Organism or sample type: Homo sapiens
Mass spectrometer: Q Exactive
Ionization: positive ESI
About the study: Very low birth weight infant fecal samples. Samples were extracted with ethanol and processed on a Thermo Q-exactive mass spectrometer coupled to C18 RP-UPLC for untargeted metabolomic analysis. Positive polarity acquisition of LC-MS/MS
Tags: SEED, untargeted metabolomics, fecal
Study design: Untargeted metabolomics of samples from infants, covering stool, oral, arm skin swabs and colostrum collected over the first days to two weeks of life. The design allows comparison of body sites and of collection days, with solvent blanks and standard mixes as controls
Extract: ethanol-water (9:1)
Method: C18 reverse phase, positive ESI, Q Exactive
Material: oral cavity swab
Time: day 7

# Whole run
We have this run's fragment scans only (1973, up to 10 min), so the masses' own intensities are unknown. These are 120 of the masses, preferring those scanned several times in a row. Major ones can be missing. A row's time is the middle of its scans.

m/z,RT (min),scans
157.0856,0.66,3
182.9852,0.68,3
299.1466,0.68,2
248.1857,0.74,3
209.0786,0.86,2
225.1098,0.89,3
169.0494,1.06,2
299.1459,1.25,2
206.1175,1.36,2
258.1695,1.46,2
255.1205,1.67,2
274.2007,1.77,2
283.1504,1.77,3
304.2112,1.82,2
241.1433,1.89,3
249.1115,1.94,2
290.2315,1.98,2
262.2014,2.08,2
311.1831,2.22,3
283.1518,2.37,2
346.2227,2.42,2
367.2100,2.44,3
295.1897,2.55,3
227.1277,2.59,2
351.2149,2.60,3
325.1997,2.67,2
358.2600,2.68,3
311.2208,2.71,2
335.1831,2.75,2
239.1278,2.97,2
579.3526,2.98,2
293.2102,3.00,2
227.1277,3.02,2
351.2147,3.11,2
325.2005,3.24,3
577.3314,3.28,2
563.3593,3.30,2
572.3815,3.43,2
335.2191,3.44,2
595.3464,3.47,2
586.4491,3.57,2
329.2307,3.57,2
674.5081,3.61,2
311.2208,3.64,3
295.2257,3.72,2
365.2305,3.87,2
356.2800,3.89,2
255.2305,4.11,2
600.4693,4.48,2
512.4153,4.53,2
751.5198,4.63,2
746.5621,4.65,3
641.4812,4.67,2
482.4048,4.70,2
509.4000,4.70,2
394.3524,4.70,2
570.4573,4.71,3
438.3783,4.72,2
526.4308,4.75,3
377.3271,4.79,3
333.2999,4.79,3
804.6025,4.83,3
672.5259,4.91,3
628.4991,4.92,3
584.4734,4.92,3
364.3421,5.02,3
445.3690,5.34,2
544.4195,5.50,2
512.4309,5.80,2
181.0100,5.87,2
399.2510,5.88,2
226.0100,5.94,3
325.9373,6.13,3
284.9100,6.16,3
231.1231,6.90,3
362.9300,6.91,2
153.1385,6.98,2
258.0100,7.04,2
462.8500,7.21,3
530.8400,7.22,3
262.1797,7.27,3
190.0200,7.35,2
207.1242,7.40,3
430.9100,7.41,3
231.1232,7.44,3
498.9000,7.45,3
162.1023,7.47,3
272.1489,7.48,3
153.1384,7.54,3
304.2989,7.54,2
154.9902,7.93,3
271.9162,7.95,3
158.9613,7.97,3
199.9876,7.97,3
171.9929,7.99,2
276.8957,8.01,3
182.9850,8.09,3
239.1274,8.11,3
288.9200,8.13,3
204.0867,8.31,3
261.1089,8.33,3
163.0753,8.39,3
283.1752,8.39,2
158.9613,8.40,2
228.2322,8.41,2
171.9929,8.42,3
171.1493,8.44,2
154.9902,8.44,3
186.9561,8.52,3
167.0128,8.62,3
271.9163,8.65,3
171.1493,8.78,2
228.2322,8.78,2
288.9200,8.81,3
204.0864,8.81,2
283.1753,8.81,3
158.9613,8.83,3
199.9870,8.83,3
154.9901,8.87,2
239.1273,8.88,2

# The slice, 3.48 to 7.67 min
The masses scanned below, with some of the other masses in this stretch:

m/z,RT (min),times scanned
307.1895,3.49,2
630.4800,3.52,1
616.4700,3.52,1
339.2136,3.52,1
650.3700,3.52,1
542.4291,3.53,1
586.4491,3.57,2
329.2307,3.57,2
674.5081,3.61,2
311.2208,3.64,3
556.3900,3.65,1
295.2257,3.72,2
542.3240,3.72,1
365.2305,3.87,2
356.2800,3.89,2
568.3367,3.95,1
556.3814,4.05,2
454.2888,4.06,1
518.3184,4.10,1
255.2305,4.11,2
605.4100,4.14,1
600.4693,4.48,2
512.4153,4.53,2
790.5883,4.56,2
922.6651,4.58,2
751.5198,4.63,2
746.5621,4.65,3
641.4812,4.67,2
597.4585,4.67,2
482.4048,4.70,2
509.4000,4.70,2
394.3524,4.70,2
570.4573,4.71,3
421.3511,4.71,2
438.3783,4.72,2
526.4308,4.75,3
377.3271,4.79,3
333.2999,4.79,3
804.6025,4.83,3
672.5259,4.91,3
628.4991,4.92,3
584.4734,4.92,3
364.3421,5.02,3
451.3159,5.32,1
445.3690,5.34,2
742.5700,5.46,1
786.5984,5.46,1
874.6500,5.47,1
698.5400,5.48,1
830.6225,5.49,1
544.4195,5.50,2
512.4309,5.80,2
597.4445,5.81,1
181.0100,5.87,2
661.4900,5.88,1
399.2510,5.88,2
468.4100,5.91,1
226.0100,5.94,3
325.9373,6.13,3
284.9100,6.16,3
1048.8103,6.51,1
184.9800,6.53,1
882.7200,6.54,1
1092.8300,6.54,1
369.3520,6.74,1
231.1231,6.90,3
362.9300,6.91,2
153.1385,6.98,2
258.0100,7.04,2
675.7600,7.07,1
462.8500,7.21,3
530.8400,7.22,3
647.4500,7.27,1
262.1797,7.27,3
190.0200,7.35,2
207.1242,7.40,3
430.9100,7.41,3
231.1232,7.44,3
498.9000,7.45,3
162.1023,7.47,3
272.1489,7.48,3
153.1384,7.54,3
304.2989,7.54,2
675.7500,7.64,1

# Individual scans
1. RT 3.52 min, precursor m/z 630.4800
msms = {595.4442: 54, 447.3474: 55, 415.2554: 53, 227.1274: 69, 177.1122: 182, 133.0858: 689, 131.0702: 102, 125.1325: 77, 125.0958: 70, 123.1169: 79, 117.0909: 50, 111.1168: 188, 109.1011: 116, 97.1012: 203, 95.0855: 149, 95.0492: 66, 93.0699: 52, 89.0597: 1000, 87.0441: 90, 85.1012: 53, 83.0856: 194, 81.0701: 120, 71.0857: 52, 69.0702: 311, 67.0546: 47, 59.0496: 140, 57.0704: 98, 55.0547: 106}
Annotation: Ion C31H68NO11+, likely [M+NH4]+ of C31H64O11; structure open.
Annotated peaks:
- m/z 55.0547 C4H7+
- m/z 57.0704 C4H9+
- m/z 59.0496 C3H7O+
- m/z 67.0546 C5H7+
- m/z 69.0702 C5H9+
- m/z 71.0857 C5H11+
- m/z 81.0701 C6H9+
- m/z 83.0856 C6H11+
- m/z 85.1012 C6H13+
- m/z 87.0441 C4H7O2+
- m/z 89.0597 C4H9O2+
- m/z 93.0699 C7H9+
- m/z 95.0492 C6H7O+
- m/z 95.0855 C7H11+
- m/z 97.1012 C7H13+
- m/z 109.1011 C8H13+
- m/z 111.1168 C8H15+
- m/z 117.0909 C6H13O2+
- m/z 123.1169 C9H15+
- m/z 125.0958 C8H13O+
- m/z 125.1325 C9H17+
- m/z 131.0702 C6H11O3+
- m/z 133.0858 C6H13O3+
- m/z 177.1122 C8H17O4+
- m/z 227.1274 C12H19O4+
- m/z 415.2554 C18H39O10+
- m/z 595.4442 C31H63O10+
Possible structures for C31H64O11 [M+NH4]+ (probability):
- CCCCCCCCCCCC(O)COCCOCCOCCOCCOCCOCCOCCOCCOCCO (in silico): 0.07
- CCCCCCCCCCCOCCOCCOCCOCCOCCOCCOCCOCCOCCOCCO: 0.03
- none of these: 0.90

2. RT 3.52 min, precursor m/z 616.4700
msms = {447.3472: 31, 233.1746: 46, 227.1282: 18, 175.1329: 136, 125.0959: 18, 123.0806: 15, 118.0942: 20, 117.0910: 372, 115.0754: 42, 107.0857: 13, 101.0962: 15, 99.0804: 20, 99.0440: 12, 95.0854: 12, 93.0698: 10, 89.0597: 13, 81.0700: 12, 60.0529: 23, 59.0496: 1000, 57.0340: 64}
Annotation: Ranked ion formulas (unconfirmed): C34H67NO6P+ 0.44. By mass alone: 59.0496 C3H7O+, 57.0340 C3H5O+.

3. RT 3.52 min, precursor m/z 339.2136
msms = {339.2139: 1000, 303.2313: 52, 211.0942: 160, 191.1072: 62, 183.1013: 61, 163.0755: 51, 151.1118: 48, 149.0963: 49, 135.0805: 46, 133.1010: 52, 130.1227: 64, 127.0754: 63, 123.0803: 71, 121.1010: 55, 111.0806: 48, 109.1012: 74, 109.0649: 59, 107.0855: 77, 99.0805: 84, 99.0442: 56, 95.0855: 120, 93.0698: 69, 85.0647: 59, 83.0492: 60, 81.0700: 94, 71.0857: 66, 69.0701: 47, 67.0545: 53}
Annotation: By mass alone: 133.1010 C10H13+, 121.1010 C9H13+, 109.1012 C8H13+, 107.0855 C8H11+, 95.0855 C7H11+, 93.0698 C7H9+, 81.0700 C6H9+, 71.0857 C5H11+, 69.0701 C5H9+, 67.0545 C5H7+.

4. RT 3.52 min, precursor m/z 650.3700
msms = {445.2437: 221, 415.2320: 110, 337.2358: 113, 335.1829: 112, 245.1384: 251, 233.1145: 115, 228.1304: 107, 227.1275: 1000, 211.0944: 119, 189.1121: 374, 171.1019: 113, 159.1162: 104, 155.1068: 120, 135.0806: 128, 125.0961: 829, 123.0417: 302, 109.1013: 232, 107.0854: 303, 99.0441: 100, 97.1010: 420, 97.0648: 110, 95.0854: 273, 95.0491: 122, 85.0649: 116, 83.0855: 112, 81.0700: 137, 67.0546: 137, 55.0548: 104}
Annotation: Ion formula probably C31H56NO13+.
Annotated peaks:
- m/z 55.0548 C4H7+
- m/z 67.0546 C5H7+
- m/z 81.0700 C6H9+
- m/z 83.0855 C6H11+
- m/z 85.0649 C5H9O+
- m/z 95.0491 C6H7O+
- m/z 95.0854 C7H11+
- m/z 97.0648 C6H9O+
- m/z 97.1010 C7H13+
- m/z 99.0441 C5H7O2+
- m/z 107.0854 C8H11+
- m/z 109.1013 C8H13+
- m/z 125.0961 C8H13O+
- m/z 135.0806 C9H11O+
- m/z 155.1068 C9H15O2+
- m/z 159.1162 C12H15+
- m/z 171.1019 C9H15O3+
- m/z 189.1121 C9H17O4+
- m/z 227.1275 C12H19O4+
- m/z 245.1384 C12H21O5+
- m/z 335.1829 C19H27O5+
- m/z 337.2358 C20H33O4+
- m/z 415.2320 C21H35O8+
- m/z 445.2437 C22H37O9+

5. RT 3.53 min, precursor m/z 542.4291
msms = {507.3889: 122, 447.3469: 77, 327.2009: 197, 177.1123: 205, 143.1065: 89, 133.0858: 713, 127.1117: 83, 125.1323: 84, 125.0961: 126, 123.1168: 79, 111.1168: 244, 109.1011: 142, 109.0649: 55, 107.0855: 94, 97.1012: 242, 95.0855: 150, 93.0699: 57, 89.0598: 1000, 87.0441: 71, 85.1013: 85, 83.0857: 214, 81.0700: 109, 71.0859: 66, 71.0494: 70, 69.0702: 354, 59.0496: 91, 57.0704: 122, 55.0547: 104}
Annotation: Ion C27H60NO9+, likely [M+NH4]+ of C27H56O9; structure open. Likely class: Organooxygen compounds.
Annotated peaks:
- m/z 55.0547 C4H7+
- m/z 57.0704 C4H9+
- m/z 59.0496 C3H7O+
- m/z 69.0702 C5H9+
- m/z 71.0494 C4H7O+
- m/z 71.0859 C5H11+
- m/z 81.0700 C6H9+
- m/z 83.0857 C6H11+
- m/z 85.1013 C6H13+
- m/z 87.0441 C4H7O2+
- m/z 89.0598 C4H9O2+
- m/z 93.0699 C7H9+
- m/z 95.0855 C7H11+
- m/z 97.1012 C7H13+
- m/z 107.0855 C8H11+
- m/z 109.0649 C7H9O+
- m/z 109.1011 C8H13+
- m/z 111.1168 C8H15+
- m/z 123.1168 C9H15+
- m/z 125.0961 C8H13O+
- m/z 125.1323 C9H17+
- m/z 127.1117 C8H15O+
- m/z 133.0858 C6H13O3+
- m/z 143.1065 C8H15O2+
- m/z 177.1123 C8H17O4+
- m/z 327.2009 C14H31O8+
- m/z 507.3889 C27H55O8+
Possible structures for C27H56O9 [M+NH4]+ (probability):
- CCCCCCCCCCCC(O)COCCOCCOCCOCCOCCOCCOCCO (in silico): 0.09
- CCCCCCCCCCCCOCOCCOCCOCCOCCOCCOCCOCCO: 0.05
- none of these: 0.86

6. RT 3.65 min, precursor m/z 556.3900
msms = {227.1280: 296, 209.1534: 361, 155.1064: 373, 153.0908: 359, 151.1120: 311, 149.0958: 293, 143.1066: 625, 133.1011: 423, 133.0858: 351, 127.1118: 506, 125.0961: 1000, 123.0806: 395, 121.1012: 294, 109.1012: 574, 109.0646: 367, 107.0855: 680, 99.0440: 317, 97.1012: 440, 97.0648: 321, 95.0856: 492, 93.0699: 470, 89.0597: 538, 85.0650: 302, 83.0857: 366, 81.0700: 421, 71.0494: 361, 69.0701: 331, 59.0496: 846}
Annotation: By mass alone: 133.1011 C10H13+, 121.1012 C9H13+, 109.1012 C8H13+, 107.0855 C8H11+, 97.1012 C7H13+, 95.0856 C7H11+, 93.0699 C7H9+, 89.0597 C4H9O2+, 83.0857 C6H11+, 81.0700 C6H9+, 69.0701 C5H9+, 59.0496 C3H7O+.

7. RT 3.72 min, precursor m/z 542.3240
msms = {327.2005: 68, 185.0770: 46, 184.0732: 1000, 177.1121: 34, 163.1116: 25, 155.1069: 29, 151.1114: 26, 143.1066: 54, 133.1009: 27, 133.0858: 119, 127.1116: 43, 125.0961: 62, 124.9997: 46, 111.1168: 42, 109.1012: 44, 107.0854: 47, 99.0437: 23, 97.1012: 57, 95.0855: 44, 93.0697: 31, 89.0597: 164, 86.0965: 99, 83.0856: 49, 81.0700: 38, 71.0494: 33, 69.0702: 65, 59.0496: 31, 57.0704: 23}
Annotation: lysophosphatidylcholine; LPC 20:5; C28H48NO7P; [M+H]+. Double-bond position and branching are not determined.
Annotated peaks:
- m/z 69.0702 C5H9+
- m/z 83.0856 C6H11+
- m/z 86.0965 C5H12N+
- m/z 95.0855 C7H11+
- m/z 97.1012 C7H13+
- m/z 107.0854 C8H11+
- m/z 109.1012 C8H13+
- m/z 111.1168 C8H15+
- m/z 124.9997 C2H6O4P+
- m/z 125.0961 C8H13O+
- m/z 127.1116 C8H15O+
- m/z 143.1066 C8H15O2+
- m/z 184.0732 C5H15NO4P+

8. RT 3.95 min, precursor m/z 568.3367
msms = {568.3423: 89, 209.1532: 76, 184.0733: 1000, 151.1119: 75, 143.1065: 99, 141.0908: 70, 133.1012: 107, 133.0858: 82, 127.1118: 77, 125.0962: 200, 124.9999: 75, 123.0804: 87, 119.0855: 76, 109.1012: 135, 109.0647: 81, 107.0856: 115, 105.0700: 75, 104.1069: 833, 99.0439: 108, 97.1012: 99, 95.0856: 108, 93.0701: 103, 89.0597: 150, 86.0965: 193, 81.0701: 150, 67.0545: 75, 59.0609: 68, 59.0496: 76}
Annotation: Level 3: LPC 22:6 | C30H50NO7P | [M+H]+. Double-bond position and branching are not determined.
Annotated peaks:
- m/z 59.0496 C3H7O+
- m/z 67.0545 C5H7+
- m/z 81.0701 C6H9+
- m/z 86.0965 C5H12N+
- m/z 93.0701 C7H9+
- m/z 95.0856 C7H11+
- m/z 97.1012 C7H13+
- m/z 99.0439 C5H7O2+
- m/z 104.1069 C5H14NO+
- m/z 105.0700 C8H9+
- m/z 107.0856 C8H11+
- m/z 109.0647 C7H9O+
- m/z 109.1012 C8H13+
- m/z 119.0855 C9H11+
- m/z 123.0804 C8H11O+
- m/z 124.9999 C2H6O4P+
- m/z 125.0962 C8H13O+
- m/z 127.1118 C8H15O+
- m/z 133.1012 C10H13+
- m/z 141.0908 C8H13O2+
- m/z 143.1065 C8H15O2+
- m/z 151.1119 C10H15O+
- m/z 184.0733 C5H15NO4P+
- m/z 209.1532 C13H21O2+
- m/z 568.3423 C30H51NO7P+ (precursor)

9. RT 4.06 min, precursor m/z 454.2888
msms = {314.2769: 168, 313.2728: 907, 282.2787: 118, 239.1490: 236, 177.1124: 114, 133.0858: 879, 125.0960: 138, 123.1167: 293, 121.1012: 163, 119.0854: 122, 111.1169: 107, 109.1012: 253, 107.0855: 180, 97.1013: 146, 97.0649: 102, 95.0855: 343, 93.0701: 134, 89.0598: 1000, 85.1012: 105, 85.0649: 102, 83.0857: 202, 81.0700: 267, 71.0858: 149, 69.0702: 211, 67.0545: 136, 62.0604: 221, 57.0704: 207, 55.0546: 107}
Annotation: Likely the lipid LPE 16:0 (C21H44NO7P, [M+H]+).
Annotated peaks:
- m/z 55.0546 C4H7+
- m/z 57.0704 C4H9+
- m/z 62.0604 C2H8NO+
- m/z 67.0545 C5H7+
- m/z 69.0702 C5H9+
- m/z 71.0858 C5H11+
- m/z 81.0700 C6H9+
- m/z 83.0857 C6H11+
- m/z 85.0649 C5H9O+
- m/z 85.1012 C6H13+
- m/z 89.0598 C4H9O2+
- m/z 93.0701 C7H9+
- m/z 95.0855 C7H11+
- m/z 97.0649 C6H9O+
- m/z 97.1013 C7H13+
- m/z 107.0855 C8H11+
- m/z 109.1012 C8H13+
- m/z 111.1169 C8H15+
- m/z 119.0854 C9H11+
- m/z 121.1012 C9H13+
- m/z 123.1167 C9H15+
- m/z 125.0960 C8H13O+
- m/z 133.0858 C6H13O3+
- m/z 177.1124 C8H17O4+
- m/z 282.2787 C18H36NO+
- m/z 313.2728 C19H37O3+

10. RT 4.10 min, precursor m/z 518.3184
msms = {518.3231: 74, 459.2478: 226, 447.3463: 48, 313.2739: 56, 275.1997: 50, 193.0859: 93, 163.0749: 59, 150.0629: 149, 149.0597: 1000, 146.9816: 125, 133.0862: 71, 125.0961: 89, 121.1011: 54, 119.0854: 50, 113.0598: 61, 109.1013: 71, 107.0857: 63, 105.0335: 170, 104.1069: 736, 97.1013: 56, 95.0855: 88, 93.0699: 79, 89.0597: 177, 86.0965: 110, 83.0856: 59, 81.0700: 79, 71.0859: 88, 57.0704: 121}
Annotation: A weak lead: LPC 16:0, C24H50NO7P, [M+Na]+.
Annotated peaks:
- m/z 57.0704 C4H9+
- m/z 71.0859 C5H11+
- m/z 81.0700 C6H9+
- m/z 83.0856 C6H11+
- m/z 86.0965 C5H12N+
- m/z 93.0699 C7H9+
- m/z 95.0855 C7H11+
- m/z 97.1013 C7H13+
- m/z 104.1069 C5H14NO+
- m/z 105.0335 C7H5O+
- m/z 107.0857 C8H11+
- m/z 109.1013 C8H13+
- m/z 113.0598 C6H9O2+
- m/z 119.0854 C9H11+
- m/z 121.1011 C9H13+
- m/z 125.0961 C8H13O+
- m/z 146.9816 C2H5NaO4P+
- m/z 149.0597 C9H9O2+
- m/z 163.0749 C10H11O2+
- m/z 193.0859 C11H13O3+
- m/z 313.2739 C19H37O3+
- m/z 459.2478 C21H41NaO7P+
- m/z 518.3231 C24H50NNaO7P+ (precursor)

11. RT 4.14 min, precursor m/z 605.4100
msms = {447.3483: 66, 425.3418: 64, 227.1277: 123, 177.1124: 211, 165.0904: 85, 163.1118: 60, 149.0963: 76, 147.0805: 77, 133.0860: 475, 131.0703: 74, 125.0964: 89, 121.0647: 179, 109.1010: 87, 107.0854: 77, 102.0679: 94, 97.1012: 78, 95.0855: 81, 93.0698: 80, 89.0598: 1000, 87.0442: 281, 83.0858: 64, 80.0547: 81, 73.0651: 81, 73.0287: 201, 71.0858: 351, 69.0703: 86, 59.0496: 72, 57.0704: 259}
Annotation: Ranked ion formulas (unconfirmed): C32H61O8S+ 0.12. By mass alone: 109.1010 C8H13+, 107.0854 C8H11+, 97.1012 C7H13+, 95.0855 C7H11+, 93.0698 C7H9+, 89.0598 C4H9O2+, 87.0442 C4H7O2+, 83.0858 C6H11+, 73.0651 C4H9O+, 73.0287 C3H5O2+, 71.0858 C5H11+, 69.0703 C5H9+, 59.0496 C3H7O+, 57.0704 C4H9+.

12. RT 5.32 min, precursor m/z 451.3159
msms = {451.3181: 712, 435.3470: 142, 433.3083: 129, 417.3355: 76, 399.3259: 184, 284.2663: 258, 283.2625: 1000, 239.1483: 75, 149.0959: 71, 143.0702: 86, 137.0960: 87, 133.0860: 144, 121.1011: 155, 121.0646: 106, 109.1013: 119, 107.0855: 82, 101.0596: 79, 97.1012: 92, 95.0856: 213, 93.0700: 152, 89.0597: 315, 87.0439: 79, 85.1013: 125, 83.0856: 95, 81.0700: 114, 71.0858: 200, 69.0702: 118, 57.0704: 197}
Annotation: Ranked ion formulas (unconfirmed): C25H43N2O5+ 0.79. Top candidate: [M+H]+ of C25H42N2O5. If C25H43N2O5+: peaks explained: 433.3083 C25H41N2O4+, 283.2625 C18H35O2+, 149.0959 C10H13O+, 143.0702 C7H11O3+, 137.0960 C9H13O+, 121.1011 C9H13+, 121.0646 C8H9O+, 109.1013 C8H13+, 107.0855 C8H11+, 101.0596 C5H9O2+, 97.1012 C7H13+, 95.0856 C7H11+, 93.0700 C7H9+, 87.0439 C4H7O2+, 85.1013 C6H13+, 83.0856 C6H11+, 81.0700 C6H9+, 71.0858 C5H11+, 69.0702 C5H9+, 57.0704 C4H9+.

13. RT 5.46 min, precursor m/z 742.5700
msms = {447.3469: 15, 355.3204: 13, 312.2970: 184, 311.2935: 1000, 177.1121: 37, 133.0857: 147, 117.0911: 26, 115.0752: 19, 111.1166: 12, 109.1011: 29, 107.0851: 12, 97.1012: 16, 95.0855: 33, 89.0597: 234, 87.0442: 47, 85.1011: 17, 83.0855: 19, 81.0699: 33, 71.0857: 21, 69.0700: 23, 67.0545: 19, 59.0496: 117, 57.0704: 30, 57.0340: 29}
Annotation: [M+NH4]+ of C38H76O12; a weak lead is CCCCCCCCCCCCCCCCCC(=O)OCCOCCOCCOCCOCCOCCOCCOCCOCCOCCO or something close to it.
Annotated peaks:
- m/z 59.0496 C3H7O+
- m/z 87.0442 C4H7O2+
- m/z 89.0597 C4H9O2+
- m/z 133.0857 C6H13O3+
- m/z 311.2935 C20H39O2+

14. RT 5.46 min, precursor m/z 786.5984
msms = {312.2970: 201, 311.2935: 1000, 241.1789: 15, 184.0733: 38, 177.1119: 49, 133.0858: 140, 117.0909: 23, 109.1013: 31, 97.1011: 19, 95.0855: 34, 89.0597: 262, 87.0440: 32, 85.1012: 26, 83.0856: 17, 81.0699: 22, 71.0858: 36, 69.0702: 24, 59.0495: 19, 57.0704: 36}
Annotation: [M+NH4]+ of C40H80O13; a weak lead is CCCCCCCCCCCCCCCCCC(=O)OCCOCCOCCOCCOCCOCCOCCOCCOCCOCCOCCO or something close to it.
Annotated peaks:
- m/z 89.0597 C4H9O2+
- m/z 133.0858 C6H13O3+
- m/z 177.1119 C8H17O4+
- m/z 311.2935 C20H39O2+

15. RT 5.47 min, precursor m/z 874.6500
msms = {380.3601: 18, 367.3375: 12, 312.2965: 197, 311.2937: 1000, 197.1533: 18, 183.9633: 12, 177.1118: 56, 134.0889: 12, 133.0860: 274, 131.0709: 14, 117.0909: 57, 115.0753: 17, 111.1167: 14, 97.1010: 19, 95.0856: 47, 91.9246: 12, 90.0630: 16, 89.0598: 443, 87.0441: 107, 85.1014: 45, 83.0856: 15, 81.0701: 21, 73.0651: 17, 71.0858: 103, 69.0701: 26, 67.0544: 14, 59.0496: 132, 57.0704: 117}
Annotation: Ion C44H92NO15+, likely [M+NH4]+ of C44H88O15; structure open.
Annotated peaks:
- m/z 57.0704 C4H9+
- m/z 59.0496 C3H7O+
- m/z 71.0858 C5H11+
- m/z 85.1014 C6H13+
- m/z 87.0441 C4H7O2+
- m/z 89.0598 C4H9O2+
- m/z 95.0856 C7H11+
- m/z 117.0909 C6H13O2+
- m/z 133.0860 C6H13O3+
- m/z 177.1118 C8H17O4+
- m/z 311.2937 C20H39O2+
Possible structures for C44H88O15 [M+NH4]+ (probability):
- CCCCCCCCCCCCCCCCCC(=O)OCCOCCOCCOCCOCCOCCOCCOCCOCCOCCOCCOCCOCCO (in silico): 0.22
- none of these: 0.78

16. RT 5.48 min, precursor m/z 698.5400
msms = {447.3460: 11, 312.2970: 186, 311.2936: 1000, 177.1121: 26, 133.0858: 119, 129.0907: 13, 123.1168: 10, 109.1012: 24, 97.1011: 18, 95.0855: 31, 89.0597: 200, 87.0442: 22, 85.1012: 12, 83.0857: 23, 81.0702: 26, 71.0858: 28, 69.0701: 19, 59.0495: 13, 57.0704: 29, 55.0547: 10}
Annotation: Likely CCCCCCCCCCCCCCCCCC(=O)OCCOCCOCCOCCOCCOCCOCCOCCOCCO or a close isomer (C36H72O11, [M+NH4]+).
Annotated peaks:
- m/z 89.0597 C4H9O2+
- m/z 133.0858 C6H13O3+
- m/z 311.2936 C20H39O2+

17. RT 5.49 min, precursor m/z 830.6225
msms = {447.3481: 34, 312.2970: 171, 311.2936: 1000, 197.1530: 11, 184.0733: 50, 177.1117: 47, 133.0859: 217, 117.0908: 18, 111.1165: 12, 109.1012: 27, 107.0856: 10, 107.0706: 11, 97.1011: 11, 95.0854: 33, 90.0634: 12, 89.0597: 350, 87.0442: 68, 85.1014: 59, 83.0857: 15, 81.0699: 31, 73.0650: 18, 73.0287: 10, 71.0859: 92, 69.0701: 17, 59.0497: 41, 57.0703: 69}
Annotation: Likely CCCCCCCCCCCCCCCCCC(=O)OCCOCCOCCOCCOCCOCCOCCOCCOCCOCCOCCOCCO or a close isomer (C42H84O14, [M+NH4]+).
Annotated peaks:
- m/z 57.0703 C4H9+
- m/z 59.0497 C3H7O+
- m/z 71.0859 C5H11+
- m/z 85.1014 C6H13+
- m/z 87.0442 C4H7O2+
- m/z 89.0597 C4H9O2+
- m/z 133.0859 C6H13O3+
- m/z 177.1117 C8H17O4+
- m/z 311.2936 C20H39O2+

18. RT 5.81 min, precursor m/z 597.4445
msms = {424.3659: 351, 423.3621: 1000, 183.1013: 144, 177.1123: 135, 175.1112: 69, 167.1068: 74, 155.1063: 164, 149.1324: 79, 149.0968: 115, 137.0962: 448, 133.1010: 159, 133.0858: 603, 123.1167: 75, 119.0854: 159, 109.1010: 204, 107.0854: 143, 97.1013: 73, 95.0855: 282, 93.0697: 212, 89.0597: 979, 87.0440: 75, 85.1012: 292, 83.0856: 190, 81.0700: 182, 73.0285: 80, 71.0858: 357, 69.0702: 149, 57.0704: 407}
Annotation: Ranked ion formulas (unconfirmed): C33H61N2O7+ 0.08. By mass alone: 149.1324 C11H17+, 149.0968 C10H13O+, 133.1010 C10H13+, 123.1167 C9H15+, 119.0854 C9H11+, 109.1010 C8H13+, 107.0854 C8H11+, 97.1013 C7H13+, 95.0855 C7H11+, 93.0697 C7H9+, 89.0597 C4H9O2+, 87.0440 C4H7O2+, 85.1012 C6H13+, 83.0856 C6H11+, 81.0700 C6H9+, 73.0285 C3H5O2+, 71.0858 C5H11+, 69.0702 C5H9+, 57.0704 C4H9+.

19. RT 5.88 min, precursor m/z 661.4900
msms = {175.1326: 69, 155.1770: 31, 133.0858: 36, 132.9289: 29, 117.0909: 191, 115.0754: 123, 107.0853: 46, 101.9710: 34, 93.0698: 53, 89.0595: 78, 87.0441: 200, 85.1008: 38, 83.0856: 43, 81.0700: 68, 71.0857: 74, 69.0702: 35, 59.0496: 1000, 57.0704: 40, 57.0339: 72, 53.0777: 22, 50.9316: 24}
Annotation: Ranked ion formulas (unconfirmed): C36H69O10+ 0.26. By mass alone: 93.0698 C7H9+, 89.0595 C4H9O2+, 87.0441 C4H7O2+, 81.0700 C6H9+, 71.0857 C5H11+, 59.0496 C3H7O+, 57.0339 C3H5O+.

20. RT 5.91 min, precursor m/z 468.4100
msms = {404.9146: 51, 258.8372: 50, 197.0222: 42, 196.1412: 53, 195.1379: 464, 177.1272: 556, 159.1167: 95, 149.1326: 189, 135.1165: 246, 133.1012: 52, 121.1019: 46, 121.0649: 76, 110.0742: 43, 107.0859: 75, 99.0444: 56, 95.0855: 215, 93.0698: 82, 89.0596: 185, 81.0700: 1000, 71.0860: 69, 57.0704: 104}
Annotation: By mass alone: 159.1167 C12H15+, 149.1326 C11H17+, 135.1165 C10H15+, 133.1012 C10H13+, 107.0859 C8H11+, 95.0855 C7H11+, 93.0698 C7H9+, 89.0596 C4H9O2+, 81.0700 C6H9+, 71.0860 C5H11+, 57.0704 C4H9+.

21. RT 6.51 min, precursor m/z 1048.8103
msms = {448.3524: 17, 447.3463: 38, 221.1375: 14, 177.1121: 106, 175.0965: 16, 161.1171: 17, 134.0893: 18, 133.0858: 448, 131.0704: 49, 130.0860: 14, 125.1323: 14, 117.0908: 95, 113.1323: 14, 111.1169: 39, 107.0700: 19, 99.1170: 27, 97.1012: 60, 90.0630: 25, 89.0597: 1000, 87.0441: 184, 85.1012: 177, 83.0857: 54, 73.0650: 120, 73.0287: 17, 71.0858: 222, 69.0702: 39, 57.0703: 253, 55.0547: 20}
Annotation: By mass alone: 97.1012 C7H13+, 89.0597 C4H9O2+, 87.0441 C4H7O2+, 85.1012 C6H13+, 83.0857 C6H11+, 71.0858 C5H11+, 57.0703 C4H9+.

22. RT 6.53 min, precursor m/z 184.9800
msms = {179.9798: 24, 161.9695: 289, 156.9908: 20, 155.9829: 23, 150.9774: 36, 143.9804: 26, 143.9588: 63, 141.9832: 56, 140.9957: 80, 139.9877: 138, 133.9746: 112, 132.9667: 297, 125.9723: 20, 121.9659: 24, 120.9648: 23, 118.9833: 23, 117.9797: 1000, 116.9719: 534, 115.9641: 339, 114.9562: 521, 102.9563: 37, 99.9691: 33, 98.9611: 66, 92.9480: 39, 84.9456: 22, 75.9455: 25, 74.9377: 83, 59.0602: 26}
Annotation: Likely inorganic or metal-containing ion.

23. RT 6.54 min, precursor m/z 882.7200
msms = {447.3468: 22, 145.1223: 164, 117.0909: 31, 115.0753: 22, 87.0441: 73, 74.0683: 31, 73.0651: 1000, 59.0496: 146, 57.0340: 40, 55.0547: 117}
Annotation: By mass alone: 87.0441 C4H7O2+, 59.0496 C3H7O+, 55.0547 C4H7+.

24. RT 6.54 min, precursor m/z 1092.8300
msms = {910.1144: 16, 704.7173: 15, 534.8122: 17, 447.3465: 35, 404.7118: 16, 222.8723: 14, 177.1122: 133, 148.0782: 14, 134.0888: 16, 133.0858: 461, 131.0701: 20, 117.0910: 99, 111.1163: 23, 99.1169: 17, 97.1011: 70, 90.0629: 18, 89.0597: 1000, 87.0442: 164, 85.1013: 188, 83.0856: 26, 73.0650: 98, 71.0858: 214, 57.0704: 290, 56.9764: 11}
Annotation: By mass alone: 97.1011 C7H13+, 89.0597 C4H9O2+, 87.0442 C4H7O2+, 85.1013 C6H13+, 71.0858 C5H11+, 57.0704 C4H9+.

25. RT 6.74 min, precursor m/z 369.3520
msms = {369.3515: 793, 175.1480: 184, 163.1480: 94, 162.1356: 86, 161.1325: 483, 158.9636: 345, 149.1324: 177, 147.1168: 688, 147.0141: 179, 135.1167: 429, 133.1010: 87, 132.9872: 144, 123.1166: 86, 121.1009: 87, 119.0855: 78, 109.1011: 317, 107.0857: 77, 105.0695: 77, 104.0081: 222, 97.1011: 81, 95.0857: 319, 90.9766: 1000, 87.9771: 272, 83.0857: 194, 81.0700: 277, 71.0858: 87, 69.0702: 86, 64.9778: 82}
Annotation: Composition C27H45+; not identified further.
Annotated peaks:
- m/z 69.0702 C5H9+
- m/z 71.0858 C5H11+
- m/z 81.0700 C6H9+
- m/z 83.0857 C6H11+
- m/z 95.0857 C7H11+
- m/z 97.1011 C7H13+
- m/z 105.0695 C8H9+
- m/z 107.0857 C8H11+
- m/z 109.1011 C8H13+
- m/z 119.0855 C9H11+
- m/z 121.1009 C9H13+
- m/z 123.1166 C9H15+
- m/z 133.1010 C10H13+
- m/z 135.1167 C10H15+
- m/z 147.1168 C11H15+
- m/z 149.1324 C11H17+
- m/z 161.1325 C12H17+
- m/z 163.1480 C12H19+
- m/z 175.1480 C13H19+
- m/z 369.3515 C27H45+ (precursor)

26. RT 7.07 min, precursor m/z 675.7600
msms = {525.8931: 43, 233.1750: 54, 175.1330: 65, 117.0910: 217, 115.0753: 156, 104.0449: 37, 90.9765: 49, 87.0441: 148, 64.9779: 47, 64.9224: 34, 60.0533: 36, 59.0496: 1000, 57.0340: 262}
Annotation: By mass alone: 87.0441 C4H7O2+, 59.0496 C3H7O+, 57.0340 C3H5O+.

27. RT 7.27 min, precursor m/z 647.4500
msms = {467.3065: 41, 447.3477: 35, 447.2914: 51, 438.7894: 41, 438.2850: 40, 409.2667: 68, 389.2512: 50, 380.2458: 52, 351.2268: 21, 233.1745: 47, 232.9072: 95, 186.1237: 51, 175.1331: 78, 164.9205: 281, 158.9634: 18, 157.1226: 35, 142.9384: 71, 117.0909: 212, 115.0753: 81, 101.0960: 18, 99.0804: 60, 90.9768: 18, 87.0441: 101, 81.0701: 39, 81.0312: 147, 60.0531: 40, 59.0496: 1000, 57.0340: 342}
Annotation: Ion formula probably C38H63O8+.
Annotated peaks:
- m/z 57.0340 C3H5O+
- m/z 59.0496 C3H7O+
- m/z 87.0441 C4H7O2+
- m/z 99.0804 C6H11O+
- m/z 115.0753 C6H11O2+
- m/z 117.0909 C6H13O2+
- m/z 175.1331 C9H19O3+
- m/z 233.1745 C12H25O4+
- m/z 389.2512 C20H37O7+

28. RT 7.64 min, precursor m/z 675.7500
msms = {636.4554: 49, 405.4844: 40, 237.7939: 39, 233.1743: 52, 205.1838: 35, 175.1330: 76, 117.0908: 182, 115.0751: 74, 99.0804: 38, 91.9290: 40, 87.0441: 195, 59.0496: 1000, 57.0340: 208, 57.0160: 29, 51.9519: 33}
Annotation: By mass alone: 87.0441 C4H7O2+, 59.0496 C3H7O+, 57.0340 C3H5O+.

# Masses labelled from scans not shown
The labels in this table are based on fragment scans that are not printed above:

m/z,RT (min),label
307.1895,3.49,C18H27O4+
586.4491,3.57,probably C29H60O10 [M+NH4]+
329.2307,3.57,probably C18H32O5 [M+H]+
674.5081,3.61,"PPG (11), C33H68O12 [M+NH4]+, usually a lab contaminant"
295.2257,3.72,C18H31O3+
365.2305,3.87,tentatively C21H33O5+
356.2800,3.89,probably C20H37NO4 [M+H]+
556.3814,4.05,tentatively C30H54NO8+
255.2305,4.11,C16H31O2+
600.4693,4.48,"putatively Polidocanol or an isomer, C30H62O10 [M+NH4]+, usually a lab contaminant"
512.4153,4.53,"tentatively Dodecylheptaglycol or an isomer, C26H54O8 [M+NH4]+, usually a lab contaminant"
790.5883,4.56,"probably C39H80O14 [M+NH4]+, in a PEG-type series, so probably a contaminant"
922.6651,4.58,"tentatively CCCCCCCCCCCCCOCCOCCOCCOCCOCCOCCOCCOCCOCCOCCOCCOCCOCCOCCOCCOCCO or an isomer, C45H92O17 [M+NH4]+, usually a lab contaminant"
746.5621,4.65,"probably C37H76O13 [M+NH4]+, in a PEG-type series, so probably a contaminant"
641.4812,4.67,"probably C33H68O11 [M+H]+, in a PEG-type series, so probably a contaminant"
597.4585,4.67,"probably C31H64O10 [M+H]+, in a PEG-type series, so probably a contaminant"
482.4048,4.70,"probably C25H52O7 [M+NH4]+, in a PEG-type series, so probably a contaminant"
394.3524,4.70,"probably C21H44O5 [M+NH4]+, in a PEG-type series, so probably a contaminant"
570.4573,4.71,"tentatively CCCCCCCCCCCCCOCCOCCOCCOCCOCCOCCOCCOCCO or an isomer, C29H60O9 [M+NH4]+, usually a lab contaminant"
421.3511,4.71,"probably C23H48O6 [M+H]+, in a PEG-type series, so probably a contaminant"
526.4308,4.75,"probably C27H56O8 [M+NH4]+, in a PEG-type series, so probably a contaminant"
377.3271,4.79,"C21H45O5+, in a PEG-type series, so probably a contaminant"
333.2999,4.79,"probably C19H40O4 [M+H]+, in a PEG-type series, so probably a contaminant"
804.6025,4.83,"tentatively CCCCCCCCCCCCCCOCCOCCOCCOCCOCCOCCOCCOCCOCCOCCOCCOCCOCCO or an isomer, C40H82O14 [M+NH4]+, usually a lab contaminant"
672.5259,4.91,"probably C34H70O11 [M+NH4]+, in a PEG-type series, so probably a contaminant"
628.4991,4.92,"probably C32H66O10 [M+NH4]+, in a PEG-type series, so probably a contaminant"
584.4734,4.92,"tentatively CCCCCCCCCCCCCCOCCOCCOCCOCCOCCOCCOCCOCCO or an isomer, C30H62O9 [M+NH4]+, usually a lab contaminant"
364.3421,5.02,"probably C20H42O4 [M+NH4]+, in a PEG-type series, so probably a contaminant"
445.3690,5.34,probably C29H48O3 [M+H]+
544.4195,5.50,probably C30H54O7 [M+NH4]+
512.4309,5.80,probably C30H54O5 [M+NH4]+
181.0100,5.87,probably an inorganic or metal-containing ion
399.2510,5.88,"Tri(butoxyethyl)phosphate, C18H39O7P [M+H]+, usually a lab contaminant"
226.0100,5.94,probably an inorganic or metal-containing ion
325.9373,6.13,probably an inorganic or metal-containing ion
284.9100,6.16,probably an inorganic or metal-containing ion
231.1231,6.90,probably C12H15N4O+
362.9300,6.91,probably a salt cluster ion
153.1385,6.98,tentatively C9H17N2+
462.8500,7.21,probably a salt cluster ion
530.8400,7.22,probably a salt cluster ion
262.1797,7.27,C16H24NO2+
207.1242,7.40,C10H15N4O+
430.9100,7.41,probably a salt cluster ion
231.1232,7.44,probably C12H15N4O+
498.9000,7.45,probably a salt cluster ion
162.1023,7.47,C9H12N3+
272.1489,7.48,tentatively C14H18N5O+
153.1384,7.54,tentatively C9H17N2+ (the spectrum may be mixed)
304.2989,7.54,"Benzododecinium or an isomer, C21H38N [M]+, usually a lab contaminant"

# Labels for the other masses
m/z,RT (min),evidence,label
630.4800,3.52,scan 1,probably C31H64O11 [M+NH4]+
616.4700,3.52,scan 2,unknown
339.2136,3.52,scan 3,unknown
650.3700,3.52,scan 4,tentatively C31H56NO13+
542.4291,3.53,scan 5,probably C27H56O9 [M+NH4]+
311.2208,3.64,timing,probably [M+H-H2O]+ of the molecule that gives 329.2307 (C18H32O5)
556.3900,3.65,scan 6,unknown
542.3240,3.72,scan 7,"LPC 20:5, C28H48NO7P [M+H]+"
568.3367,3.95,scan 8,"LPC 22:6, C30H50NO7P [M+H]+"
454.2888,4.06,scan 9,"likely LPE 16:0, C21H44NO7P [M+H]+"
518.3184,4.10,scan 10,"tentatively LPC 16:0, C24H50NO7P [M+Na]+"
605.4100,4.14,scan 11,unknown
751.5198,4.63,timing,"probably [M+Na]+ of the molecule that gives 746.5621 (C37H76O13), in a PEG-type series, so probably a contaminant"
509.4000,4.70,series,"likely an ethoxylated polymer, one of a series 44.026 Da apart in neutral mass"
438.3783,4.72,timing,"probably [M+NH4]+ of the molecule that gives 421.3511 (C23H48O6), in a PEG-type series, so probably a contaminant"
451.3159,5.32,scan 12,unknown
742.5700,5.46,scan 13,"tentatively CCCCCCCCCCCCCCCCCC(=O)OCCOCCOCCOCCOCCOCCOCCOCCOCCOCCO or an isomer, C38H76O12 [M+NH4]+, usually a lab contaminant"
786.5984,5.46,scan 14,"tentatively CCCCCCCCCCCCCCCCCC(=O)OCCOCCOCCOCCOCCOCCOCCOCCOCCOCCOCCO or an isomer, C40H80O13 [M+NH4]+, usually a lab contaminant"
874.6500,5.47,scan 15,probably C44H88O15 [M+NH4]+
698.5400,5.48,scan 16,"likely CCCCCCCCCCCCCCCCCC(=O)OCCOCCOCCOCCOCCOCCOCCOCCOCCO or an isomer, C36H72O11 [M+NH4]+, usually a lab contaminant"
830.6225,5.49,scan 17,"likely CCCCCCCCCCCCCCCCCC(=O)OCCOCCOCCOCCOCCOCCOCCOCCOCCOCCOCCOCCO or an isomer, C42H84O14 [M+NH4]+, usually a lab contaminant"
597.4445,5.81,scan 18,unknown
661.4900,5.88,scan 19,unknown
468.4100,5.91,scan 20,unknown
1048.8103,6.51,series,"likely an ethoxylated polymer, one of a series 44.026 Da apart in neutral mass"
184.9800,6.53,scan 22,probably an inorganic or metal-containing ion
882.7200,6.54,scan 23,unknown
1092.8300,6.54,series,"likely an ethoxylated polymer, one of a series 44.026 Da apart in neutral mass"
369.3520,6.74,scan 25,C27H45+
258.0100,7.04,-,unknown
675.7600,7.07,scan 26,unknown
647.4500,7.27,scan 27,tentatively C38H63O8+
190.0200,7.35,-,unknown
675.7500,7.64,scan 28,unknown

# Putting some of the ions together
- At 3.57 min, 2 masses probably come from one molecule, C18H32O5: 329.2307 [M+H]+ and 311.2208 [M+H-H2O]+.
- At 4.65 min, 2 masses probably come from one molecule, C37H76O13, in a PEG-type series, so probably a contaminant: 746.5621 [M+NH4]+ and 751.5198 [M+Na]+.
- At 4.71 min, 2 masses probably come from one molecule, C23H48O6, in a PEG-type series, so probably a contaminant: 421.3511 [M+H]+ and 438.3783 [M+NH4]+.